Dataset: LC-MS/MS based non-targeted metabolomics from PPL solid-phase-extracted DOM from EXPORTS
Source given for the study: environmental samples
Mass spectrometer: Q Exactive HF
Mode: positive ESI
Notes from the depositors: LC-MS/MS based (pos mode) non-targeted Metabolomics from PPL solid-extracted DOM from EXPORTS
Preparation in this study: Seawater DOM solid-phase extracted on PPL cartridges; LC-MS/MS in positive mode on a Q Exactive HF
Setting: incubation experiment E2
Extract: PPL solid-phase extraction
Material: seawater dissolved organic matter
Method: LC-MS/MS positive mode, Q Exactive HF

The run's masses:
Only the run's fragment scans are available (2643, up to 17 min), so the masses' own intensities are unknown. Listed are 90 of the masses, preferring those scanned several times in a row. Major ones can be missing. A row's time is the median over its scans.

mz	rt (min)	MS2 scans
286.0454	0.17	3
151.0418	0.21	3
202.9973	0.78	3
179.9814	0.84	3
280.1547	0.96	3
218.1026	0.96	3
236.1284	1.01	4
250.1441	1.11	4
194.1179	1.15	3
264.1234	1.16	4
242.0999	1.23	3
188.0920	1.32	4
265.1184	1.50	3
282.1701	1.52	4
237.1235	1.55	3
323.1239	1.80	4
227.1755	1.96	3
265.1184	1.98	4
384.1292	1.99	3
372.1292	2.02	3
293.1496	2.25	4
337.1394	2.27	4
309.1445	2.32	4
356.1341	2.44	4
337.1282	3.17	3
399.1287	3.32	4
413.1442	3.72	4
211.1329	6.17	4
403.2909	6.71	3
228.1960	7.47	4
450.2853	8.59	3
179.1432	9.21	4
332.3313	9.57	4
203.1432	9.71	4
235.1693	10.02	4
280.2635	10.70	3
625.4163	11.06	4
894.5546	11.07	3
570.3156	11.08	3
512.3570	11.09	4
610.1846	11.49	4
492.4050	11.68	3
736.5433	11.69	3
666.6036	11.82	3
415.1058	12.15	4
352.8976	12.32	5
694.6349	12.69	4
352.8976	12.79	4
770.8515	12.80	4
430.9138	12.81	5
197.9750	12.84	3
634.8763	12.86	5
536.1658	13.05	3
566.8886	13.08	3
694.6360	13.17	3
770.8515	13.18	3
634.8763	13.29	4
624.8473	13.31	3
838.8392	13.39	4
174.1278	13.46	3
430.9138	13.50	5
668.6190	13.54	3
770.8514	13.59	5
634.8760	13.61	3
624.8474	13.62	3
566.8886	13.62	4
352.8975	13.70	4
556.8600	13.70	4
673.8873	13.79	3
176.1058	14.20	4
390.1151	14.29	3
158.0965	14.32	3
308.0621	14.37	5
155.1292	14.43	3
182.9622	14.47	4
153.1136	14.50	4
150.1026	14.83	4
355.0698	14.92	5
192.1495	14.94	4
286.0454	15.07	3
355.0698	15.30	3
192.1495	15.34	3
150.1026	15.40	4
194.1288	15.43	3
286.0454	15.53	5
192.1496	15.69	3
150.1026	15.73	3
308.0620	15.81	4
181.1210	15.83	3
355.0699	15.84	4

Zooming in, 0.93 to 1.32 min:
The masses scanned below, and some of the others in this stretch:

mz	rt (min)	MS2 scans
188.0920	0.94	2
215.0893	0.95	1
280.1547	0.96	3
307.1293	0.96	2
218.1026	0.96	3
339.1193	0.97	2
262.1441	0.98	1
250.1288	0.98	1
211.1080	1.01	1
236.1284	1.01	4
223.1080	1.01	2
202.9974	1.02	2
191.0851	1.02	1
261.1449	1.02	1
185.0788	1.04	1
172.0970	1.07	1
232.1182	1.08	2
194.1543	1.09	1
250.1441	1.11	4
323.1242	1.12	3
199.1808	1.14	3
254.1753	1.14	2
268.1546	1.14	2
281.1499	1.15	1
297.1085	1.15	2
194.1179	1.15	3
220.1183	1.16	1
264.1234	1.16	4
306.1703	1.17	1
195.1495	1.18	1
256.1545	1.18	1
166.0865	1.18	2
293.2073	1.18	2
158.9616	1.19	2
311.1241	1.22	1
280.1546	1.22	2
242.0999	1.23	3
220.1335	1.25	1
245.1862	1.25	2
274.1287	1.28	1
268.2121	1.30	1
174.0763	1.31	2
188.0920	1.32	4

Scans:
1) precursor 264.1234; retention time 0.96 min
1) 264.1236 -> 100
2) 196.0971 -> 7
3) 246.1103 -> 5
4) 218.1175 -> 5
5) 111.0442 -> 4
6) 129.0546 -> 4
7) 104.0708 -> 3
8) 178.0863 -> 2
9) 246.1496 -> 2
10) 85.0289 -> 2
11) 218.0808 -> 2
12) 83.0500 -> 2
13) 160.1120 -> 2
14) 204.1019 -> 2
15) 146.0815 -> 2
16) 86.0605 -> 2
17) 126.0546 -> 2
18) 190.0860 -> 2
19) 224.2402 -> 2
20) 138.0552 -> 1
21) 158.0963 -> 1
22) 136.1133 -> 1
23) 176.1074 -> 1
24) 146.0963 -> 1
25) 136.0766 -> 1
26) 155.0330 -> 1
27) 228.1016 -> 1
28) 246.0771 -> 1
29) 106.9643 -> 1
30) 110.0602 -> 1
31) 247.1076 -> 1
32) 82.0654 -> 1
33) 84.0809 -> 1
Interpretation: Ion formula C14H18NO4+; adduct and structure open. (p = 0.99).
Peak formulas, by exact mass:
- 264.1236: C14H18NO4+ (precursor)
- 218.1175: C13H16NO2+
- 204.1019: C12H14NO2+
- 196.0971: C10H14NO3+
- 190.0860: C11H12NO2+
- 178.0863: C10H12NO2+
- 176.1074: C11H14NO+
- 160.1120: C11H14N+
- 158.0963: C11H12N+
- 146.0963: C10H12N+
- 146.0815: C6H12NO3+
- 138.0552: C7H8NO2+
- 136.1133: C9H14N+
- 136.0766: C8H10NO+
- 129.0546: C6H9O3+
- 126.0546: C6H8NO2+
- 111.0442: C6H7O2+
- 110.0602: C6H8NO+
- 104.0708: C4H10NO2+
- 86.0605: C4H8NO+
- 85.0289: C4H5O2+
- 84.0809: C5H10N+
- 83.0500: C5H7O+
- 82.0654: C5H8N+
Chance of each structure for C14H17NO4 [M+H]+:
- 5-oxo-2-[(2-phenylacetyl)amino]hexanoic acid, CC(=O)CCC(NC(=O)Cc1ccccc1)C(=O)O: 15%
- O=C(Cc1ccccc1)NC1COC2C(O)COC12 (in silico): 13%
- not listed: 72%

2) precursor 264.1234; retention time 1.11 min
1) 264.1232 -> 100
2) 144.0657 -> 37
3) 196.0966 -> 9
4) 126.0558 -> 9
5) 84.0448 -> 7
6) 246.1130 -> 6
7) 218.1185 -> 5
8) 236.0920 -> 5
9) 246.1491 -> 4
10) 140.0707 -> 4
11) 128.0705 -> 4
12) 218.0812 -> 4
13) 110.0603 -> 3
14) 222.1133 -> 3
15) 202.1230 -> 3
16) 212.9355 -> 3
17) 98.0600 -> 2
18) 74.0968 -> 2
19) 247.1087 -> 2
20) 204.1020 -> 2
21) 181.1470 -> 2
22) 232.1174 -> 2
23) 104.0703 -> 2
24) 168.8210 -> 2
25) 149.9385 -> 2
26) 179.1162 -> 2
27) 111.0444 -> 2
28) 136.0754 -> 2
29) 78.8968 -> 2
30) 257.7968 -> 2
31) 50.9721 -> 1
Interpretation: Ion C14H18NO4+, likely [M+H]+ of C14H17NO4; structure open. (p = 0.73).
Peak formulas, by exact mass:
- 264.1232: C14H18NO4+ (precursor)
- 246.1130: C14H16NO3+
- 236.0920: C12H14NO4+
- 222.1133: C12H16NO3+
- 218.1185: C13H16NO2+
- 218.0812: C12H12NO3+
- 204.1020: C12H14NO2+
- 202.1230: C13H16NO+
- 196.0966: C10H14NO3+
- 144.0657: C6H10NO3+
- 140.0707: C7H10NO2+
- 136.0754: C8H10NO+
- 128.0705: C6H10NO2+
- 126.0558: C6H8NO2+
- 111.0444: C6H7O2+
- 110.0603: C6H8NO+
- 104.0703: C4H10NO2+
- 98.0600: C5H8NO+
- 84.0448: C4H6NO+
- 74.0968: C4H12N+

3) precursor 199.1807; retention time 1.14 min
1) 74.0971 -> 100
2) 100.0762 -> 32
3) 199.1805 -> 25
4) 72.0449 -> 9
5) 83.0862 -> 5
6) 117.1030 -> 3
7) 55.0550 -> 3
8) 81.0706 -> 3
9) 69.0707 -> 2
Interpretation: Ion C11H23N2O+, likely [M+H]+ of C11H22N2O; structure open. (p = 0.96). Class: Organic carbonic acids and derivatives.
Peak formulas, by exact mass:
- 199.1805: C11H23N2O+ (precursor)
- 100.0762: C5H10NO+
- 83.0862: C6H11+
- 74.0971: C4H12N+
- 72.0449: C3H6NO+
Chance of each structure for C11H22N2O [M+H]+:
- 3-cyclohexyl-1,1-diethylurea, CCN(CC)C(=O)NC1CCCCC1: 20%
- not listed: 80%

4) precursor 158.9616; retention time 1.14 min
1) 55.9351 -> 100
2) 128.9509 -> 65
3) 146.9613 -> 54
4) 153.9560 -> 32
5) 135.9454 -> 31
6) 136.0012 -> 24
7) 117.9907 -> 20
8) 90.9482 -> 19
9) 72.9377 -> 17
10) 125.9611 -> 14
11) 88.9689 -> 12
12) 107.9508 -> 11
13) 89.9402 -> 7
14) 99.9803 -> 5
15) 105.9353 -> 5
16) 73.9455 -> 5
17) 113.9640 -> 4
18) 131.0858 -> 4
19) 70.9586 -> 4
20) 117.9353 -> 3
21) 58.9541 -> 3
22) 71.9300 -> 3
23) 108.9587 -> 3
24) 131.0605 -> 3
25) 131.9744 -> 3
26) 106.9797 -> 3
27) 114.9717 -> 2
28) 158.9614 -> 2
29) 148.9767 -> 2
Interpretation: Likely salt cluster ion. (p = 0.80)

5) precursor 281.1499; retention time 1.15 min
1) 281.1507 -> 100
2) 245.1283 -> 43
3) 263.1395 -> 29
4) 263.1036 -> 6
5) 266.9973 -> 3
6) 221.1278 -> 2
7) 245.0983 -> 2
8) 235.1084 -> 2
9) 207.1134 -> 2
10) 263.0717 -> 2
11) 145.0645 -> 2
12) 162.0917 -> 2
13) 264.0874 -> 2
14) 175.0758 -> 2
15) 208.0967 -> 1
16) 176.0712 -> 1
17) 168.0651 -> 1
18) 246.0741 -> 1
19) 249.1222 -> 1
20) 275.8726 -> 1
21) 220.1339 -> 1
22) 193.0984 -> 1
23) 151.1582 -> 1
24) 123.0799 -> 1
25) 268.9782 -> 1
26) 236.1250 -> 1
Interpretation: Ion formula C14H21N2O4+; adduct and structure open. (p = 0.99).
Peak formulas, by exact mass:
- 281.1507: C14H21N2O4+ (precursor)
- 263.1395: C14H19N2O3+
- 245.1283: C14H17N2O2+
- 235.1084: C12H15N2O3+
- 207.1134: C11H15N2O2+
- 145.0645: C10H9O+
Chance of each structure for C14H20N2O4 [M+H]+:
- NCCCC(NC(Cc1ccccc1)C(=O)O)C(=O)O: 16%
- 2,5-bis(propylamino)terephthalic acid, CCCNc1cc(C(=O)O)c(NCCC)cc1C(=O)O: 9%
- not listed: 75%

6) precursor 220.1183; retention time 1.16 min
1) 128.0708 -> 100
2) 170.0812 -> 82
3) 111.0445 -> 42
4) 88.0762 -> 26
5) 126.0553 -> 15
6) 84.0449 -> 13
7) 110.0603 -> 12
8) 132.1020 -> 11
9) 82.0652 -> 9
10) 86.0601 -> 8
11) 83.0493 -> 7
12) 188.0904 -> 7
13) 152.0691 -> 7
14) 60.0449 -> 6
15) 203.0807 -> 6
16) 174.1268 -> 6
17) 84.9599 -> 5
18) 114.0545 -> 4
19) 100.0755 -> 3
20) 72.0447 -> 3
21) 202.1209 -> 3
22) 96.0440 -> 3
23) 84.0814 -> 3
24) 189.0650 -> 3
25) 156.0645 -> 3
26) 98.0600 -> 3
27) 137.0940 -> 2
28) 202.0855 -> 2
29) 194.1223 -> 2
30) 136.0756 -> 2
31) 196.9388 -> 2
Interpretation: Ion C9H18NO5+, likely [M+H]+ of C9H17NO5; structure open. (p = 0.97). Class: Organooxygen compounds.
Peak formulas, by exact mass:
- 170.0812: C8H12NO3+
- 132.1020: C6H14NO2+
- 128.0708: C6H10NO2+
- 126.0553: C6H8NO2+
- 111.0445: C6H7O2+
- 110.0603: C6H8NO+
- 88.0762: C4H10NO+
- 86.0601: C4H8NO+
- 84.0449: C4H6NO+
- 83.0493: C5H7O+
- 82.0652: C5H8N+
- 60.0449: C2H6NO+

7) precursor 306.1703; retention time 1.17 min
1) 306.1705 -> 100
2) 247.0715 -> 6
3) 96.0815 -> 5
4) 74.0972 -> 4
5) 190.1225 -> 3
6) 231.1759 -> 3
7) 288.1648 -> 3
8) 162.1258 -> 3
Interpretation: Ion formula probably C17H24NO4+. (p = 0.85).
Peak formulas, by exact mass:
- 306.1705: C17H24NO4+ (precursor)
- 231.1759: C16H23O+
- 190.1225: C12H16NO+
- 96.0815: C6H10N+
- 74.0972: C4H12N+
Chance of each structure for C17H23NO4 [M+H]+:
- Anisodamine, CN1C2CC(OC(=O)C(CO)c3ccccc3)CC1C(O)C2: 20%
- Convolvamine, COc1ccc(C(=O)OC2CC3CCC(C2)N3C)cc1OC: 4%
- not listed: 76%

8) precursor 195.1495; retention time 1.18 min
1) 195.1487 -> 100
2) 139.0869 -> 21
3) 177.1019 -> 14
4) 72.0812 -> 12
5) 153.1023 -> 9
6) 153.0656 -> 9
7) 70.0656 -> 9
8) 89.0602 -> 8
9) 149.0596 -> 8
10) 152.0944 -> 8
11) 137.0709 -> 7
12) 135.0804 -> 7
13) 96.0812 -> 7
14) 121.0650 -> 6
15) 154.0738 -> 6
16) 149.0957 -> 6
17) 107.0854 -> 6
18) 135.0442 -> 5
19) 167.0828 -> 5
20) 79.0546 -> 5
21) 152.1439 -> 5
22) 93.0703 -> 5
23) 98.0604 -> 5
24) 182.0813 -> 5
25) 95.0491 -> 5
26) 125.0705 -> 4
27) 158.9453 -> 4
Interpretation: Ion formula probably C11H19N2O+. This spectrum alone may not be enough to confirm it. (p = 0.69).
Peak formulas, by exact mass:
- 195.1487: C11H19N2O+ (precursor)
- 153.1023: C8H13N2O+
- 152.1439: C10H18N+
- 152.0944: C8H12N2O+•
- 149.0957: C10H13O+
- 139.0869: C7H11N2O+
- 137.0709: C7H9N2O+
- 135.0804: C9H11O+
- 125.0705: C6H9N2O+
- 121.0650: C8H9O+
- 107.0854: C8H11+
- 98.0604: C5H8NO+
- 96.0812: C6H10N+
- 95.0491: C6H7O+
- 93.0703: C7H9+
- 79.0546: C6H7+
- 72.0812: C4H10N+
- 70.0656: C4H8N+

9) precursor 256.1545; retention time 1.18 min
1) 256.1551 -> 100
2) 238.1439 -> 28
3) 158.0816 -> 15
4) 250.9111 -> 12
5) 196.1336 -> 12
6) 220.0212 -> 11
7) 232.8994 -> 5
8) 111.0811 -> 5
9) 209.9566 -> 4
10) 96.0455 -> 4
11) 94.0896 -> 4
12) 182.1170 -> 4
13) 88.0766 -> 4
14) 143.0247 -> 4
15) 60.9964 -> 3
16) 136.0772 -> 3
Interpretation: Ion formula probably C13H22NO4+. (p = 0.53).
Peak formulas, by exact mass:
- 256.1551: C13H22NO4+ (precursor)
- 238.1439: C13H20NO3+
- 196.1336: C11H18NO2+
- 158.0816: C7H12NO3+
- 111.0811: C7H11O+
- 96.0455: C5H6NO+
- 88.0766: C4H10NO+

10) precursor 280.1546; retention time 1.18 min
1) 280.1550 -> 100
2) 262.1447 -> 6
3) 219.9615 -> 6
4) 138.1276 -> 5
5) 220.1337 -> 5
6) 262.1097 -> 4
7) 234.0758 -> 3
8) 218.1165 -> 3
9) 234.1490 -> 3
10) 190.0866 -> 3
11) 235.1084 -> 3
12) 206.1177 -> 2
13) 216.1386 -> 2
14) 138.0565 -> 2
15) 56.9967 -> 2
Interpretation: Ion formula C15H22NO4+; adduct and structure open. (p = 0.97).
Peak formulas, by exact mass:
- 280.1550: C15H22NO4+ (precursor)
- 262.1447: C15H20NO3+
- 234.1490: C14H20NO2+
- 220.1337: C13H18NO2+
- 216.1386: C14H18NO+
- 206.1177: C12H16NO2+
- 190.0866: C11H12NO2+
- 138.1276: C9H16N+
- 56.9967: C2HO2+

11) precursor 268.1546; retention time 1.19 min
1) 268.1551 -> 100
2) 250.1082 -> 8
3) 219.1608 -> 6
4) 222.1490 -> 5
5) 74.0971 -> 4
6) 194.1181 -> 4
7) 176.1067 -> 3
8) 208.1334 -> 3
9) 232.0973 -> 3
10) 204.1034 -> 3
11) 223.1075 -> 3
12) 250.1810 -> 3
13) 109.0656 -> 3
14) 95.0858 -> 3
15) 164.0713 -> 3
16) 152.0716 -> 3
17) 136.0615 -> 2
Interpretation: Ion C14H22NO4+, likely [M+H]+ of C14H21NO4; structure open. This scan alone may not settle the call. (p = 0.74).
Peak formulas, by exact mass:
- 268.1551: C14H22NO4+ (precursor)
- 222.1490: C13H20NO2+
- 208.1334: C12H18NO2+
- 204.1034: C12H14NO2+
- 194.1181: C11H16NO2+
- 176.1067: C11H14NO+
- 164.0713: C9H10NO2+
- 152.0716: C8H10NO2+
- 136.0615: C4H10NO4+
- 109.0656: C7H9O+
- 95.0858: C7H11+
- 74.0971: C4H12N+

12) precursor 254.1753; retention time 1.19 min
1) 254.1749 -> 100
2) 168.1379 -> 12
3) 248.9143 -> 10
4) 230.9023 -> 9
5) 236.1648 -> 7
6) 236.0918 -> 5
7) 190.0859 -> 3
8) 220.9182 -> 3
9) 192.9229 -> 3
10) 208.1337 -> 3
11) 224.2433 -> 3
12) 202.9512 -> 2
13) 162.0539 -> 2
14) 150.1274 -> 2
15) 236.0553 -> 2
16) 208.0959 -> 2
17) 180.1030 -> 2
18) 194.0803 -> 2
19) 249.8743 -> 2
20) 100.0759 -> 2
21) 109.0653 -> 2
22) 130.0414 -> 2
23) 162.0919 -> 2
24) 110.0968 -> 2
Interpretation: Ion formula probably C14H24NO3+. This scan alone may not settle the call.

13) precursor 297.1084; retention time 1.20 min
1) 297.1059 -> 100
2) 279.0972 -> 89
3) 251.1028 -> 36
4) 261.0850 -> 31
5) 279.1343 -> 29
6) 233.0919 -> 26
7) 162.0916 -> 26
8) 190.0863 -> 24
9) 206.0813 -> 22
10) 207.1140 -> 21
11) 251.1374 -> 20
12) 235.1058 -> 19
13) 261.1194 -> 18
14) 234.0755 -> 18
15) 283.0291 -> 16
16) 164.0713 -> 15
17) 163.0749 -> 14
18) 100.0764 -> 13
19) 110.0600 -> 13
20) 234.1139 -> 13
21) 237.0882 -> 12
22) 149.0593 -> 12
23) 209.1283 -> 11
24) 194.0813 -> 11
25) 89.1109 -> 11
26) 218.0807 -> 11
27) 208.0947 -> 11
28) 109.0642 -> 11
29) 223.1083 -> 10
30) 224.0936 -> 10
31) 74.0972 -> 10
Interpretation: Losses from the precursor: CH2O2 to 251.1028, C2H4O2 to 237.0882, CH2O2 + H2O to 233.0919, C2H2O3 to 223.1083. Fragments with one fitting formula: 162.0916 C10H12NO+, 110.0600 C6H8NO+, 100.0764 C5H10NO+.

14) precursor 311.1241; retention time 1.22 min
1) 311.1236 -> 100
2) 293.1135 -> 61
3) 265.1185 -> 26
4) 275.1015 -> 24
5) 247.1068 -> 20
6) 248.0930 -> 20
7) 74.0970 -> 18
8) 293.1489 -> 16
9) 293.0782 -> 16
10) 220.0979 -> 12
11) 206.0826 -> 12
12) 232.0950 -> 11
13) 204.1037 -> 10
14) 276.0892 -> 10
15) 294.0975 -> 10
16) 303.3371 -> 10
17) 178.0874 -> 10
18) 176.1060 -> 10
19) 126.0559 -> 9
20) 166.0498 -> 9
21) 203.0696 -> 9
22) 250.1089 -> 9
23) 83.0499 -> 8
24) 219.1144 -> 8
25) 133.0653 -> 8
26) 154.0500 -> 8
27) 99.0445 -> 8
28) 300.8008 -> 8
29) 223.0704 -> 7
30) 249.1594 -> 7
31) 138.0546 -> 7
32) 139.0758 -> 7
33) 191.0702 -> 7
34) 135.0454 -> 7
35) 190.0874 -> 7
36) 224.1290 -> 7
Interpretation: Ion formula C14H19N2O6+; adduct and structure open. (p = 0.93).
Peak formulas, by exact mass:
- 311.1236: C14H19N2O6+ (precursor)
- 294.0975: C14H16NO6+
- 293.1135: C14H17N2O5+
- 265.1185: C13H17N2O4+
- 250.1089: C13H16NO4+
- 248.0930: C13H14NO4+
- 224.1290: C12H18NO3+
- 220.0979: C12H14NO3+
- 219.1144: C12H15N2O2+
- 206.0826: C11H12NO3+
- 191.0702: C11H11O3+
- 190.0874: C11H12NO2+
- 178.0874: C10H12NO2+
- 166.0498: C8H8NO3+
- 154.0500: C7H8NO3+
- 139.0758: C8H11O2+
- 138.0546: C7H8NO2+
- 135.0454: C8H7O2+
- 133.0653: C9H9O+
- 126.0559: C6H8NO2+
- 99.0445: C5H7O2+
- 83.0499: C5H7O+
- 74.0970: C4H12N+

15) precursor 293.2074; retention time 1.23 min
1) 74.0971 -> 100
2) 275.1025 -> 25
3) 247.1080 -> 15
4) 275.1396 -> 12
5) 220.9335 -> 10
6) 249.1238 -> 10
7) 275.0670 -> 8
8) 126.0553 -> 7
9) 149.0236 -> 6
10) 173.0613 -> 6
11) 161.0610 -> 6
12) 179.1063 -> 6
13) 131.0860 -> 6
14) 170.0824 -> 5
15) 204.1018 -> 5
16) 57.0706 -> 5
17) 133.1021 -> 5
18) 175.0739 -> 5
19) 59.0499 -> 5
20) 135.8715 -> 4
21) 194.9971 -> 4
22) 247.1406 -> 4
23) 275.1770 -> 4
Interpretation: Ion formula probably C13H29N2O5+. This ion alone may not settle the call. (p = 0.60).
Peak formulas, by exact mass:
- 179.1063: C11H15O2+
- 161.0610: C10H9O2+
- 133.1021: C10H13+
- 131.0860: C10H11+
- 126.0553: C6H8NO2+
- 74.0971: C4H12N+
- 59.0499: C3H7O+
- 57.0706: C4H9+

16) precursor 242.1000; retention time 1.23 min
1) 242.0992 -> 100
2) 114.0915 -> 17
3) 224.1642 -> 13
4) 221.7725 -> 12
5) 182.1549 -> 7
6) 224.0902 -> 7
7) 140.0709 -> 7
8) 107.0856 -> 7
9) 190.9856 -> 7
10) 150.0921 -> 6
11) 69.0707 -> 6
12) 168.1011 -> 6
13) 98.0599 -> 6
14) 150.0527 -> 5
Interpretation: Appears at about the same time as scan 6, and the two masses fit one molecule, C9H17NO5, as [M+H]+ there and [M+Na]+ here. That would make the ion C9H17NNaO5+.
Peak formulas, by exact mass:
- 242.0992: C9H17NNaO5+ (precursor)
- 224.0902: C9H15NNaO4+
- 150.0921: C9H12NO+
- 150.0527: C6H9NNaO2+
- 140.0709: C7H10NO2+
- 114.0915: C6H12NO+
- 107.0856: C8H11+
- 98.0599: C5H8NO+
- 69.0707: C5H9+

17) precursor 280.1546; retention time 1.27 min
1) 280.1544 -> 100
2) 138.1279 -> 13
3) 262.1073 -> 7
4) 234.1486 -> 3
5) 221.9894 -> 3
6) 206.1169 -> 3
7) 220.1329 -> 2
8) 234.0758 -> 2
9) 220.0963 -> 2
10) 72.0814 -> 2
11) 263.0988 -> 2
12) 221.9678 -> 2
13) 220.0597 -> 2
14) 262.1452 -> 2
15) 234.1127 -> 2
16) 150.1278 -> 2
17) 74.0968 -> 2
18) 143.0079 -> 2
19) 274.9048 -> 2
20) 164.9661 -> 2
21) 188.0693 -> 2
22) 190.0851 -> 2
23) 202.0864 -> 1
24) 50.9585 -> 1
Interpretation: Ion formula C15H22NO4+; adduct and structure open.

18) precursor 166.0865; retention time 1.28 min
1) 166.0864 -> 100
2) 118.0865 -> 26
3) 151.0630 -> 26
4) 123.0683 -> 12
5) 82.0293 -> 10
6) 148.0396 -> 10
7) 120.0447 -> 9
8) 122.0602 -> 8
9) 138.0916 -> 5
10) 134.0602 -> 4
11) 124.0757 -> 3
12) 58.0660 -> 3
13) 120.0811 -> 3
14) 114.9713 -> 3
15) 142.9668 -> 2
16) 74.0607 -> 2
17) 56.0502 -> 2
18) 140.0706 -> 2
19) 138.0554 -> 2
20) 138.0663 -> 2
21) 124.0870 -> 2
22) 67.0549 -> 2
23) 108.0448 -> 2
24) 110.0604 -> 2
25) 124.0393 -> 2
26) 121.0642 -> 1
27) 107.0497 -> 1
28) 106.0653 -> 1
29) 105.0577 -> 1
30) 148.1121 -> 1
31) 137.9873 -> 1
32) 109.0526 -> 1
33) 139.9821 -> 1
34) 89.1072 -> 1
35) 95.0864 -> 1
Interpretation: Ion formula C9H12NO2+; adduct and structure open. (p = 1.00).
Peak formulas, by exact mass:
- 166.0864: C9H12NO2+ (precursor)
- 151.0630: C8H9NO2+•
- 140.0706: C7H10NO2+
- 138.0916: C8H12NO+
- 138.0554: C7H8NO2+
- 134.0602: C8H8NO+
- 124.0757: C7H10NO+
- 124.0393: C6H6NO2+
- 123.0683: C7H9NO+•
- 122.0602: C7H8NO+
- 121.0642: C8H9O+
- 120.0811: C8H10N+
- 120.0447: C7H6NO+
- 110.0604: C6H8NO+
- 108.0448: C6H6NO+
- 107.0497: C7H7O+
- 106.0653: C7H8N+
- 82.0293: C4H4NO+
- 74.0607: C3H8NO+
- 67.0549: C5H7+
- 58.0660: C3H8N+
- 56.0502: C3H6N+

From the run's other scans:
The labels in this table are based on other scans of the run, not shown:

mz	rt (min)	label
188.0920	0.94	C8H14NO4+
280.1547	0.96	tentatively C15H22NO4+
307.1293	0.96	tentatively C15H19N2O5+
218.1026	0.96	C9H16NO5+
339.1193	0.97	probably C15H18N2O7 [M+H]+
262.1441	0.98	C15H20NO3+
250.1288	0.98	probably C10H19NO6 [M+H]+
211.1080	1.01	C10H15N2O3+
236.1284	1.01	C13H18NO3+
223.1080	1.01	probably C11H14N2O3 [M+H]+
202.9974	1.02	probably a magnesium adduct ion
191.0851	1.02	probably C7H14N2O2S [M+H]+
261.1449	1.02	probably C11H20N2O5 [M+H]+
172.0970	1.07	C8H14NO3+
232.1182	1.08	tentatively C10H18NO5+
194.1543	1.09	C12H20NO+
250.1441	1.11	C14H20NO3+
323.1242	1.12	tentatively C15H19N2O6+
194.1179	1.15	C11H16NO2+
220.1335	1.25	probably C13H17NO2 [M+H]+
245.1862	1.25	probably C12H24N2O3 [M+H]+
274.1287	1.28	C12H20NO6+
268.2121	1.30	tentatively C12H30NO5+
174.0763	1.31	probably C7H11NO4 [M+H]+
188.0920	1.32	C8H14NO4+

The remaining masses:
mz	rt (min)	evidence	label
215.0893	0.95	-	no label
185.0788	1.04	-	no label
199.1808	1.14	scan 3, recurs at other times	probably C11H22N2O [M+H]+ (perhaps background, or a peak's tail)
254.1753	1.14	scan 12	tentatively C14H24NO3+
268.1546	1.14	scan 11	probably C14H21NO4 [M+H]+
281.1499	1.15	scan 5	C14H21N2O4+
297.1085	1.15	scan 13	no label
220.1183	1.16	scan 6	probably C9H17NO5 [M+H]+
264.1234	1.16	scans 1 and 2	probably C14H17NO4 [M+H]+
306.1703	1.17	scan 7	tentatively C17H24NO4+
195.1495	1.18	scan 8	tentatively C11H19N2O+
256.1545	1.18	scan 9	tentatively C13H22NO4+
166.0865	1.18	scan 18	C9H12NO2+
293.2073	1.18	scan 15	tentatively C13H29N2O5+
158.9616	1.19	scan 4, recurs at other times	probably a salt cluster ion (perhaps background, or a peak's tail)
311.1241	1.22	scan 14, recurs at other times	C14H19N2O6+ (perhaps background, or a peak's tail)
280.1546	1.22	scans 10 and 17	C15H22NO4+
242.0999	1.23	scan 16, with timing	probably [M+Na]+ of the molecule that gives 220.1183 (C9H17NO5)

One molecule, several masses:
- At 1.16 min, 2 masses probably come from one molecule, C9H17NO5: 220.1183 [M+H]+ and 242.0999 [M+Na]+.